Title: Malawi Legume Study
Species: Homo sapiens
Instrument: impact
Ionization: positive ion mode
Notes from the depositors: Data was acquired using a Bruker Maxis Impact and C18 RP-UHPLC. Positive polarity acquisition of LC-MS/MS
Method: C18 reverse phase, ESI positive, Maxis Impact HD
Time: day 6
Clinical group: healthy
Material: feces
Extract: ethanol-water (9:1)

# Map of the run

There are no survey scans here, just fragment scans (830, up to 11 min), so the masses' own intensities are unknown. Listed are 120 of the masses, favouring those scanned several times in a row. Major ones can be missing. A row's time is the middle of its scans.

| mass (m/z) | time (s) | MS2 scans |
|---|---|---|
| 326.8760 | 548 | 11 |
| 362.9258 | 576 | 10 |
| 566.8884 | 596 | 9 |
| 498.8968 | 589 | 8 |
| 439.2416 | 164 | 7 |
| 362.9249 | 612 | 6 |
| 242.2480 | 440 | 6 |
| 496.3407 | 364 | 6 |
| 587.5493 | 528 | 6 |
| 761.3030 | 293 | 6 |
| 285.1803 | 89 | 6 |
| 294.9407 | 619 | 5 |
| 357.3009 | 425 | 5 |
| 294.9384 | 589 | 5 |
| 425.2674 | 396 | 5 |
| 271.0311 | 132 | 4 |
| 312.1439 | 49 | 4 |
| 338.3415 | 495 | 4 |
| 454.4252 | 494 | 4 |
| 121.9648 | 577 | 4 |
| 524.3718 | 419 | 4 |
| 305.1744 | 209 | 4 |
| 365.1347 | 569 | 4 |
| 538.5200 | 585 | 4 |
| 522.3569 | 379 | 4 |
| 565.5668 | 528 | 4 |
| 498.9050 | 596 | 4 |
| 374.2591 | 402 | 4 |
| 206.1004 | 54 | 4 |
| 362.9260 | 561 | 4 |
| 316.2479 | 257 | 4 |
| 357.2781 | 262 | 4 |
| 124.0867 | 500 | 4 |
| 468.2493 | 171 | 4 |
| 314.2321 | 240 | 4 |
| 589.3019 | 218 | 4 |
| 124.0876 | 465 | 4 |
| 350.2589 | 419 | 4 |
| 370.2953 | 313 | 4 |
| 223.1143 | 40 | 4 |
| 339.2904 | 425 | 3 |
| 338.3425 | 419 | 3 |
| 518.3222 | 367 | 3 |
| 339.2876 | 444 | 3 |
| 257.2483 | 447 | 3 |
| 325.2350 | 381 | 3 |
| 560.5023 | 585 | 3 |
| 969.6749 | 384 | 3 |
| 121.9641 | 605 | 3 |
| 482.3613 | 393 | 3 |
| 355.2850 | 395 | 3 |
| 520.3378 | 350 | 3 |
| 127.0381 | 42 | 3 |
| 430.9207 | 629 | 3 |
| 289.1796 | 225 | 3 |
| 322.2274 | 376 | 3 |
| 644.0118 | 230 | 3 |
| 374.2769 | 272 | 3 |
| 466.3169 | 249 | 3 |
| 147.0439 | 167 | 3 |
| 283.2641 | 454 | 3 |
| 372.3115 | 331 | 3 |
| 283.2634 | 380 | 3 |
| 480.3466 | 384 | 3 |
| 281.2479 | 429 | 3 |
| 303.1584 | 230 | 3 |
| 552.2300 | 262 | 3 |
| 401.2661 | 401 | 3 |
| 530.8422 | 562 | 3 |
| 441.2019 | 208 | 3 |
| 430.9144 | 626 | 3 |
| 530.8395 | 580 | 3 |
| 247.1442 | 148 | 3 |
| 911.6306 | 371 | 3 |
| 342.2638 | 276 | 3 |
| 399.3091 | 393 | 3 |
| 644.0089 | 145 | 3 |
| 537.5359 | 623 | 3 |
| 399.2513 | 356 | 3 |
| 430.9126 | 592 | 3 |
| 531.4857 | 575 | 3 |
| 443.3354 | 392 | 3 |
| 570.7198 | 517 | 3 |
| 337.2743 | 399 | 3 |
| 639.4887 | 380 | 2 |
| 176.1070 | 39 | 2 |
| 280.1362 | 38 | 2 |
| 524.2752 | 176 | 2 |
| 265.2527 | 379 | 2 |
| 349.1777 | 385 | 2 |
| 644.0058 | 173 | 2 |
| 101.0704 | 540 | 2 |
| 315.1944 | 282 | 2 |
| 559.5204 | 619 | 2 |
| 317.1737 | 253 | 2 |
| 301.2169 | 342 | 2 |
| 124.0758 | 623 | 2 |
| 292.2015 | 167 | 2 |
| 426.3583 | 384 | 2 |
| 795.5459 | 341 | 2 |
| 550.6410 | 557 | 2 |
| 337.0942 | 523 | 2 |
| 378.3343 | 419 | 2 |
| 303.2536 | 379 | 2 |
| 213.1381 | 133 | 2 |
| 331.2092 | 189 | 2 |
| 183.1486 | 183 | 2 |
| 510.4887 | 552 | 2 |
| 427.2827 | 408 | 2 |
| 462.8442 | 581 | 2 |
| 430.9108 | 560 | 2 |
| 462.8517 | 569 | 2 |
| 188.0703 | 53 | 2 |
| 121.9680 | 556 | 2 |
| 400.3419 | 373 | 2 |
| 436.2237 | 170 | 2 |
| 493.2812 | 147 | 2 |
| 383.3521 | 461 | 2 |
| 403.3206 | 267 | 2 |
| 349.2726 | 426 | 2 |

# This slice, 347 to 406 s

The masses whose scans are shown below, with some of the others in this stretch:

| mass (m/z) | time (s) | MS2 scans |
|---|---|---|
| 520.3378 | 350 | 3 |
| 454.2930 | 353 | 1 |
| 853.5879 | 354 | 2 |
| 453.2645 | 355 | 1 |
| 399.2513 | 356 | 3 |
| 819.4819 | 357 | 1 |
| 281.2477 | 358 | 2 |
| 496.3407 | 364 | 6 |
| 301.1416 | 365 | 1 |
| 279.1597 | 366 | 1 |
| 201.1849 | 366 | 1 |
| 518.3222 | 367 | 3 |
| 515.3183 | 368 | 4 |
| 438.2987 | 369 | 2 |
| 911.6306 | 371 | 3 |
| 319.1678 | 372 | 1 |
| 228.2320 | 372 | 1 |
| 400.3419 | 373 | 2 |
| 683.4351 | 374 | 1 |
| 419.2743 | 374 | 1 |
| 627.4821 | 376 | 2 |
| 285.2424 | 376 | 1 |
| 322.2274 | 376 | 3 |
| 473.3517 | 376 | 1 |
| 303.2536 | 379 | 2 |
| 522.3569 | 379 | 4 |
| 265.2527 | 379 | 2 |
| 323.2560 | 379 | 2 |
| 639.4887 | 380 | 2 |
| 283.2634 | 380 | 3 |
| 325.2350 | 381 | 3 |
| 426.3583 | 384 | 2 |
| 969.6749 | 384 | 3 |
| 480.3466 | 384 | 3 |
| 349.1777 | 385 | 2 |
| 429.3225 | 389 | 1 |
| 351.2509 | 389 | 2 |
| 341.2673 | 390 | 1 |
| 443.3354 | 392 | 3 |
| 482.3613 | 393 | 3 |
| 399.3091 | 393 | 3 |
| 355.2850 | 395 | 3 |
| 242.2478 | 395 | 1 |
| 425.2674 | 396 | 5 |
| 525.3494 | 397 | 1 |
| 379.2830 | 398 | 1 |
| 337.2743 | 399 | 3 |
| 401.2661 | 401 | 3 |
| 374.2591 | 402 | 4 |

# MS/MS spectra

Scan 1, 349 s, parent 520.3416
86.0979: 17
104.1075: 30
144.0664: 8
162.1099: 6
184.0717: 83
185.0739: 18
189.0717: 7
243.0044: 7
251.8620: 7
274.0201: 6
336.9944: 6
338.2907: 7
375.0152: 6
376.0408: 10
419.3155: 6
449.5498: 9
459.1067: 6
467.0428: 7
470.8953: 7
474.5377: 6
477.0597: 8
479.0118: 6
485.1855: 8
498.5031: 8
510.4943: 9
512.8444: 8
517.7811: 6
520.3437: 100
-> Fragments are those of a lysophosphatidylcholine. Mass fits LPC 18:2, C26H50NO7P, as [M+H]+. The chain is known only by its carbons and double bonds.
Assigned peaks: 520.3437: precursor; 419.3155: C26H43O4+; 144.0664: C6H10NO3+; 104.1075: C5H14NO+

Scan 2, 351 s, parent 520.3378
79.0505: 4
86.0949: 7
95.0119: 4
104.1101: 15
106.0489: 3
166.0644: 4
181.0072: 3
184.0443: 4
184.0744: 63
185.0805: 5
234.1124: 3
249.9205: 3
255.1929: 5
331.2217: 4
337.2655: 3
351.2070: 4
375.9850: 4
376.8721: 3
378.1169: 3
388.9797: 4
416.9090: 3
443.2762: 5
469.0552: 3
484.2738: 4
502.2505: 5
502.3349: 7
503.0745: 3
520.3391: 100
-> C26H51NO7P+; most likely C26H50NO7P as [M+H]+. No structure assigned. Class: Glycerophospholipids.
Assigned peaks: 520.3391: precursor; 234.1124: C13H16NO3+; 166.0644: C12H8N+; 106.0489: C3H8NO3+; 95.0119: C5H3O2+

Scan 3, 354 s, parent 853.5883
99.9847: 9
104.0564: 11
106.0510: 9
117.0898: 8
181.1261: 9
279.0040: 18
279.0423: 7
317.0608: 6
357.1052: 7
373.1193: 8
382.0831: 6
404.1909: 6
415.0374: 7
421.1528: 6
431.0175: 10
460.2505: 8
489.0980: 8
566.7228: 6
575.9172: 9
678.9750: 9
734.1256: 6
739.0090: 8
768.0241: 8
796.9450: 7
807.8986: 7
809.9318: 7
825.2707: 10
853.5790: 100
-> Ion formula probably C42H86NaO15+. This ion alone may not settle the call.

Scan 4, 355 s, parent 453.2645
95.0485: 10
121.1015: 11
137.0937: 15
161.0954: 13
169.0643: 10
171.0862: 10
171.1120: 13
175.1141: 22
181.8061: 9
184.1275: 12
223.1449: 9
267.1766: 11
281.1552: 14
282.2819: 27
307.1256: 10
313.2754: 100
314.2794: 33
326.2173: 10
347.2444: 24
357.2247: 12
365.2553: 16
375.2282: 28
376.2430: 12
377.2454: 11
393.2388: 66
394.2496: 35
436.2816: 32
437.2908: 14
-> Low-mass fragments fit 121.1015 C9H13+.

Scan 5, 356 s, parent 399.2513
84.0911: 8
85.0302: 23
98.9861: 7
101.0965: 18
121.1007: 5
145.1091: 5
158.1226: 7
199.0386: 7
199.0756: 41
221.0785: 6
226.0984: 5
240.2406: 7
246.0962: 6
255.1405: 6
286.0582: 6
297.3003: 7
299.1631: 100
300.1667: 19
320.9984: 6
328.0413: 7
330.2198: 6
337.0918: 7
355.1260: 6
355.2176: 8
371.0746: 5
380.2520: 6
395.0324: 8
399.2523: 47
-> [M+H]+ of C18H39O7P; probably Tri(butoxyethyl)phosphate, CCCCOCCOP(=O)(OCCOCCCC)OCCOCCCC or a near isomer. Class: Organic phosphoric acids and derivatives.
Assigned peaks: 399.2523: precursor; 299.1631: C12H28O6P+; 121.1007: C9H13+; 101.0965: C6H13O+
Possible structures for C18H39O7P [M+H]+ (probability): Tri(butoxyethyl)phosphate, CCCCOCCOP(=O)(OCCOCCCC)OCCOCCCC: 55%; tris[1-(2-methylpropoxy)ethyl] phosphate, CC(C)COC(C)OP(=O)(OC(C)OCC(C)C)OC(C)OCC(C)C: 13%; tris(1-propoxypropyl) phosphate, CCCOC(CC)OP(=O)(OC(CC)OCCC)OC(CC)OCCC: 6%; other: 26%

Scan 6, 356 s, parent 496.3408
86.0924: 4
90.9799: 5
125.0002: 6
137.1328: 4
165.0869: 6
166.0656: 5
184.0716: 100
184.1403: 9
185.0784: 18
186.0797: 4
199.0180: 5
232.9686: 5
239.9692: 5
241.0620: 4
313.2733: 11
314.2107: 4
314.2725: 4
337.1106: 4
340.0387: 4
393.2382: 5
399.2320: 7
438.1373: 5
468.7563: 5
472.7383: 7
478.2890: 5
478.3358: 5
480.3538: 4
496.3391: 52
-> Composition C24H51NO7P+; not identified further.

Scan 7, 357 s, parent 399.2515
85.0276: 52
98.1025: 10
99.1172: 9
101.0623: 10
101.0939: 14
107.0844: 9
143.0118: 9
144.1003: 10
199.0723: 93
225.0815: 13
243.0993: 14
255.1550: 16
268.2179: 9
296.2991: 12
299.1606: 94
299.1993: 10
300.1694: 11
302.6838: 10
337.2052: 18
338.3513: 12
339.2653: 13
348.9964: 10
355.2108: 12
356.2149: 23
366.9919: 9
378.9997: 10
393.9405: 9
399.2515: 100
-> [M+H]+ of C18H39O7P; probably Tri(butoxyethyl)phosphate, CCCCOCCOP(=O)(OCCOCCCC)OCCOCCCC or a near isomer.
Assigned peaks: 399.2515: precursor; 299.1993: C13H32O5P+; 299.1606: C12H28O6P+; 243.0993: C8H20O6P+; 199.0723: C6H16O5P+; 107.0844: C8H11+; 99.1172: C7H15+; 85.0276: C4H5O2+
Possible structures for C18H39O7P [M+H]+ (probability): Tri(butoxyethyl)phosphate, CCCCOCCOP(=O)(OCCOCCCC)OCCOCCCC: 67%; tris[1-(2-methylpropoxy)ethyl] phosphate, CC(C)COC(C)OP(=O)(OC(C)OCC(C)C)OC(C)OCC(C)C: 5%; other: 28%

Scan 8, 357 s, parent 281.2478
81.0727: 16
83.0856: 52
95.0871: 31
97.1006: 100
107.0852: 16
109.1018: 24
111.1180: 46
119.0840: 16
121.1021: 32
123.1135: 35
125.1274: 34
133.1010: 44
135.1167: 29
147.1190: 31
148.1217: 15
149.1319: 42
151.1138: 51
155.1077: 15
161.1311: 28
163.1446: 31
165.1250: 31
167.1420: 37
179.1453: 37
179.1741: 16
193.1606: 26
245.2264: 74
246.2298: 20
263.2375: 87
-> Composition C18H33O2+; not identified further.
Assigned peaks: 263.2375: C18H31O+; 245.2264: C18H29+; 167.1420: C11H19O+; 155.1077: C9H15O2+; 149.1319: C11H17+; 135.1167: C10H15+; 133.1010: C10H13+; 121.1021: C9H13+; 111.1180: C8H15+; 109.1018: C8H13+; 107.0852: C8H11+; 97.1006: C7H13+; 83.0856: C6H11+

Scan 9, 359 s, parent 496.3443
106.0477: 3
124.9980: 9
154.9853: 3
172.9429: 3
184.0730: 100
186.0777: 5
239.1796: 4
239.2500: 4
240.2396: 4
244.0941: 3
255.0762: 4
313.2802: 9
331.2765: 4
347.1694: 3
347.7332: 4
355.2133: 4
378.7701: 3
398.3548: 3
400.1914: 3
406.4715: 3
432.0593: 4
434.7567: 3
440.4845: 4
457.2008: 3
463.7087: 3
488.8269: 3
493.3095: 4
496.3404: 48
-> Composition C24H51NO7P+; not identified further. This scan alone may not settle the call.
Assigned peaks: 496.3404: precursor; 239.1796: C18H23+; 184.0730: C5H15NO4P+

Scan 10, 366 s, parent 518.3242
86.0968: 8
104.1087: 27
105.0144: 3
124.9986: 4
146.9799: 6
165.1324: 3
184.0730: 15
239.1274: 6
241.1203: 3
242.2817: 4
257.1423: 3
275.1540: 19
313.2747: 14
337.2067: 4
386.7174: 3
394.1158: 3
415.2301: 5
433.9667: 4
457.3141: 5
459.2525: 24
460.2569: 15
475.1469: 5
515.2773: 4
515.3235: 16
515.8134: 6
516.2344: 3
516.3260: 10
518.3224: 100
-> Ion formula probably C24H50NNaO7P+.

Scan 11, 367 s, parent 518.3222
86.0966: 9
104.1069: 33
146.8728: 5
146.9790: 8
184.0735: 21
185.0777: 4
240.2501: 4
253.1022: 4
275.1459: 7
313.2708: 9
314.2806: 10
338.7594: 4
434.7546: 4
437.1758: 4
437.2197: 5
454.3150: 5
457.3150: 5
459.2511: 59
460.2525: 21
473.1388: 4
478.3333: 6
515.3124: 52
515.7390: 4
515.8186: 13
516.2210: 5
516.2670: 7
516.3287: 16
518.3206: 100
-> A weak lead: LPC 16:0, C24H50NO7P, [M+Na]+.
Assigned peaks: 518.3206: precursor; 478.3333: C24H49NO6P+; 459.2511: C21H41NaO7P+; 104.1069: C5H14NO+; 86.0966: C5H12N+

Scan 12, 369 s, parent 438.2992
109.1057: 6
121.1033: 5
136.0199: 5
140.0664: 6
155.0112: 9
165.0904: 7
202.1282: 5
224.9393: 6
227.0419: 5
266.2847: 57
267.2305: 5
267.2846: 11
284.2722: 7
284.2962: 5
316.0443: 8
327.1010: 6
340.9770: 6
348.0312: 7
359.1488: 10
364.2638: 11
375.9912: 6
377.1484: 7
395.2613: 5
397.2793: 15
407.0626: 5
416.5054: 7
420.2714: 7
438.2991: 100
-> Ion formula probably C21H45NO6P+.

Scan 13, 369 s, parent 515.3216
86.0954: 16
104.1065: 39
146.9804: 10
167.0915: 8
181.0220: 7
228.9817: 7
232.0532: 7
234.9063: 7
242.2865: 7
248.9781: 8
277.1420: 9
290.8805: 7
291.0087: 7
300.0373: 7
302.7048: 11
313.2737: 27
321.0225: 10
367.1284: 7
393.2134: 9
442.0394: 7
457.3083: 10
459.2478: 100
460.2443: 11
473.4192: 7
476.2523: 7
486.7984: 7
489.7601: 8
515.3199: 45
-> Low-mass fragments fit 104.1065 C5H14NO+, 86.0954 C5H12N+. Commonly read as 104.1065 (choline), 86.0954 (leucine or isoleucine immonium), though other structures fit.

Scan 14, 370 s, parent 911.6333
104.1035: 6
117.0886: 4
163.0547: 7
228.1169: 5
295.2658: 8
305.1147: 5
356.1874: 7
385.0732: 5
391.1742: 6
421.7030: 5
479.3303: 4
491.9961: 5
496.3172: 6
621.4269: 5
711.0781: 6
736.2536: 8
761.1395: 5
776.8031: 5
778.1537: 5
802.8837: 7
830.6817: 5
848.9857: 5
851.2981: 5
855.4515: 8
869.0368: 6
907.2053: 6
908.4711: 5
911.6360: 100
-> Ion formula probably C45H92NaO16+. This ion alone may not settle the call.

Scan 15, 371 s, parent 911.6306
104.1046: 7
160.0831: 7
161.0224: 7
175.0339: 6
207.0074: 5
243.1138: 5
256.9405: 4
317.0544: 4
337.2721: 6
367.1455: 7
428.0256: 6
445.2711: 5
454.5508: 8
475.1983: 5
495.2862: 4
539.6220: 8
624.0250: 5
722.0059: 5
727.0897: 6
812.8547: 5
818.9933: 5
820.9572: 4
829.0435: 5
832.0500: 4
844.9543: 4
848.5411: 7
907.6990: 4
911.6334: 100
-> Composition C45H92NaO16+; not identified further. This ion alone may not settle the call.

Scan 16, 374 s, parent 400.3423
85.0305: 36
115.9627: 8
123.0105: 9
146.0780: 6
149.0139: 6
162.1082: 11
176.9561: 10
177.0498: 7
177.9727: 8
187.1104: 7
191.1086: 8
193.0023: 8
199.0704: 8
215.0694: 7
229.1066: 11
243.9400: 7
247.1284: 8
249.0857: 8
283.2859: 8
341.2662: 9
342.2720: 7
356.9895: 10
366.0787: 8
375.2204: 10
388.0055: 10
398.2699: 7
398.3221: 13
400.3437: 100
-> Ion formula probably C23H46NO4+.

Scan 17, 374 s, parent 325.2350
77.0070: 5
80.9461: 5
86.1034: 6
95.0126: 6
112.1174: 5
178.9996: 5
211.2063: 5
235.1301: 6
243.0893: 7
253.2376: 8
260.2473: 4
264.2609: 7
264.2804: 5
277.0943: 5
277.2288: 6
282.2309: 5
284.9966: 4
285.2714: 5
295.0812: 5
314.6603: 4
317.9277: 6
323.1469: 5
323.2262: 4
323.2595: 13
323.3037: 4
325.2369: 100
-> Composition C17H34NaO4+; not identified further. This ion alone may not settle the call.

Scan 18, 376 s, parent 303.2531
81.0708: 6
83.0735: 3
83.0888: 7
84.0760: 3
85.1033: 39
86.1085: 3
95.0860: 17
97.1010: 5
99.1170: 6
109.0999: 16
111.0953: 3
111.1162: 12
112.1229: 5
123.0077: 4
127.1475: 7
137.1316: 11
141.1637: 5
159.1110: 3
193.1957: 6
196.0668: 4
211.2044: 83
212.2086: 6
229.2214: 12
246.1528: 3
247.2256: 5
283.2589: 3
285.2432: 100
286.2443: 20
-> A weak lead: MG 14:0, C17H34O4, [M+H]+.
Assigned peaks: 285.2432: C17H33O3+; 247.2256: C14H31O3+; 211.2044: C14H27O+; 193.1957: C14H25+; 141.1637: C10H21+; 137.1316: C10H17+; 127.1475: C9H19+; 111.1162: C8H15+; 99.1170: C7H15+; 97.1010: C7H13+; 95.0860: C7H11+; 81.0708: C6H9+

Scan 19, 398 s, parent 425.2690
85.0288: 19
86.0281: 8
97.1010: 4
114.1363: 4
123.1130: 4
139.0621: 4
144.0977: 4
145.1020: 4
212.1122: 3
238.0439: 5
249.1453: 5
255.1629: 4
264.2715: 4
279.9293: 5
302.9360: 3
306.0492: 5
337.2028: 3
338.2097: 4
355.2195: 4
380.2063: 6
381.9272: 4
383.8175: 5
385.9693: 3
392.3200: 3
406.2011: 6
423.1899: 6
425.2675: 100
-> Ion formula probably C27H37O4+. This scan alone may not settle the call.

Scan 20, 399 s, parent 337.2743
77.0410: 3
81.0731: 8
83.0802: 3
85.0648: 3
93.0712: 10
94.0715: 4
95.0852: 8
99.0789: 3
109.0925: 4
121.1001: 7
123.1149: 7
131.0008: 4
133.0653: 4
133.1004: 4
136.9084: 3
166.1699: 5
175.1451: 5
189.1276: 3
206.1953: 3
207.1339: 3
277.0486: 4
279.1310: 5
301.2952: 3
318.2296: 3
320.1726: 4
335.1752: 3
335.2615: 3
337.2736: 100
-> Composition C21H37O3+; not identified further.

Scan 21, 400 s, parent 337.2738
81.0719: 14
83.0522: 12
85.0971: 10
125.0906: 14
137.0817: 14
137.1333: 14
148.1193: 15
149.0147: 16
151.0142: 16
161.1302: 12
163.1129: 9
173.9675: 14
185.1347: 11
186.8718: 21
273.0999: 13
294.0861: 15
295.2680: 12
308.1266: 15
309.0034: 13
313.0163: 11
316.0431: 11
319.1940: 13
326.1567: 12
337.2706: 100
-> Ion formula probably C21H37O3+.

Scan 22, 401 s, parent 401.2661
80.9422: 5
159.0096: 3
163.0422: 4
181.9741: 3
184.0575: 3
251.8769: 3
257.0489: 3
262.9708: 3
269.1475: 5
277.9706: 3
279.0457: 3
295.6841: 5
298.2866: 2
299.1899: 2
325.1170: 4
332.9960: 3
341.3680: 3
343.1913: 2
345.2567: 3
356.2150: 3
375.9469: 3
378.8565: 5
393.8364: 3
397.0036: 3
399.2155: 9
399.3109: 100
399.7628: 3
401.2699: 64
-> Composition C23H38NaO4+; not identified further. This ion alone may not settle the call.

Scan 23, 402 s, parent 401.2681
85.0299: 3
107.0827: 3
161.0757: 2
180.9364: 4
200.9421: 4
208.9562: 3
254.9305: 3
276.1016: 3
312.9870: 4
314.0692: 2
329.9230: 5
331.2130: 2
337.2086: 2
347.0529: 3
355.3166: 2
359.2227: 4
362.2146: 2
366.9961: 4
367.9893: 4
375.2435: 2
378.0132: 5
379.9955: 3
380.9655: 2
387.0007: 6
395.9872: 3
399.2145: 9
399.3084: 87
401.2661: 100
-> Composition C23H38NaO4+; not identified further. This ion alone may not settle the call.

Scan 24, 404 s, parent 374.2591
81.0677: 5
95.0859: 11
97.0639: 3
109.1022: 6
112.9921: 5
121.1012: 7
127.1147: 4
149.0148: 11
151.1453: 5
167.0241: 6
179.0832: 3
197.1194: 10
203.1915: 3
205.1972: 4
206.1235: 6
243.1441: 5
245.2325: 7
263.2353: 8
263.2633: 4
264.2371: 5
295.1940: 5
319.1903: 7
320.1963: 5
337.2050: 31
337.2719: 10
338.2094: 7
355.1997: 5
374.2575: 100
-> Low-mass fragments fit 121.1012 C9H13+, 109.1022 C8H13+, 95.0859 C7H11+.

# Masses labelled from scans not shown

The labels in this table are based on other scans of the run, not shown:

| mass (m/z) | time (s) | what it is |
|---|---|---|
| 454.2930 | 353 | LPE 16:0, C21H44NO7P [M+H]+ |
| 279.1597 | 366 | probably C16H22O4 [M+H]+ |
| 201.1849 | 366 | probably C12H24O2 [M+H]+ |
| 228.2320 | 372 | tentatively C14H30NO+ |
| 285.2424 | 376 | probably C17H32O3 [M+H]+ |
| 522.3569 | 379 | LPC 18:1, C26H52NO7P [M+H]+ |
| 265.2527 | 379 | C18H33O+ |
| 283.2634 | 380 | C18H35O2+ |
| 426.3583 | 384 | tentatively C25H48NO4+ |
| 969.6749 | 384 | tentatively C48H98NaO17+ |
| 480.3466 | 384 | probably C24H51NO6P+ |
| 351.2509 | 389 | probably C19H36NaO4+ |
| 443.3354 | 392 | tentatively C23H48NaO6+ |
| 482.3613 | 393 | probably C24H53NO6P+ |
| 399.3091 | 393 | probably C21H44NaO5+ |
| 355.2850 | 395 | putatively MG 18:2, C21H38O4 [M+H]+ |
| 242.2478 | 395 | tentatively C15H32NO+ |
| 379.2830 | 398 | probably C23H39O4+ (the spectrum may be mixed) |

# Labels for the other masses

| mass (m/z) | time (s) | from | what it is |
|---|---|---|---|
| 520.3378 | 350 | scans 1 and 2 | LPC 18:2, C26H50NO7P [M+H]+ |
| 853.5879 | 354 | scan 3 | tentatively C42H86NaO15+ |
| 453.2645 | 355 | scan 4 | unassigned |
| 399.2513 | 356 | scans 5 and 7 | likely Tri(butoxyethyl)phosphate or an isomer, C18H39O7P [M+H]+, usually a lab contaminant |
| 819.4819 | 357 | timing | probably [2M+Na]+ of the molecule that gives 399.2513 (likely Tri(butoxyethyl)phosphate or an isomer), usually a lab contaminant |
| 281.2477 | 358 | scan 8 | C18H33O2+ |
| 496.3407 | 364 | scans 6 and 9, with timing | probably [M+H]+ of the molecule that gives 518.3222 (tentatively LPC 16:0) |
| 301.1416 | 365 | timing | probably [M+Na]+ of the molecule that gives 279.1597 (C16H22O4) |
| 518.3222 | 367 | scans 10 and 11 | tentatively LPC 16:0, C24H50NO7P [M+Na]+ |
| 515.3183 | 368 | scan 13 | unassigned |
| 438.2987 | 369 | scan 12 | tentatively C21H45NO6P+ |
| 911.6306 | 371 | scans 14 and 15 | tentatively C45H92NaO16+ |
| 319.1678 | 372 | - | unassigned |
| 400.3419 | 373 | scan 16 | tentatively C23H46NO4+ |
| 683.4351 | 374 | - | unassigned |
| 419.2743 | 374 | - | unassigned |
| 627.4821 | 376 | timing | probably [2M+Na]+ of the molecule that gives 303.2536 (tentatively MG 14:0) |
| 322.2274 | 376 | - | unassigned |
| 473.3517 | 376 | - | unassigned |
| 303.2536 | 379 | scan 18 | tentatively MG 14:0, C17H34O4 [M+H]+ |
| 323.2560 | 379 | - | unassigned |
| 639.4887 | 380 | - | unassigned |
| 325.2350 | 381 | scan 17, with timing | probably [M+Na]+ of the molecule that gives 303.2536 (tentatively MG 14:0) |
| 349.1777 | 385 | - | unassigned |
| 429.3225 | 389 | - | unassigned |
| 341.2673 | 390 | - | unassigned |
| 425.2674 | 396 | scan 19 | tentatively C27H37O4+ |
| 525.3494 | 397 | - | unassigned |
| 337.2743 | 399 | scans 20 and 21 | probably C21H37O3+ |
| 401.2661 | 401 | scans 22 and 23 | probably C23H38NaO4+ |
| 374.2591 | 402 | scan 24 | unassigned |

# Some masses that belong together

- At 356 s, 2 masses probably come from one molecule, likely Tri(butoxyethyl)phosphate or an isomer (C18H39O7P), usually a lab contaminant: 399.2513 [M+H]+ and 819.4819 [2M+Na]+.
- At 366 s, 2 masses probably come from one molecule, C16H22O4: 279.1597 [M+H]+ and 301.1416 [M+Na]+.
- At 367 s, 2 masses probably come from one molecule, tentatively LPC 16:0 (C24H50NO7P): 518.3222 [M+Na]+ and 496.3407 [M+H]+.
- At 379 s, 3 masses probably come from one molecule, tentatively MG 14:0 (C17H34O4): 303.2536 [M+H]+, 325.2350 [M+Na]+ and 627.4821 [2M+Na]+.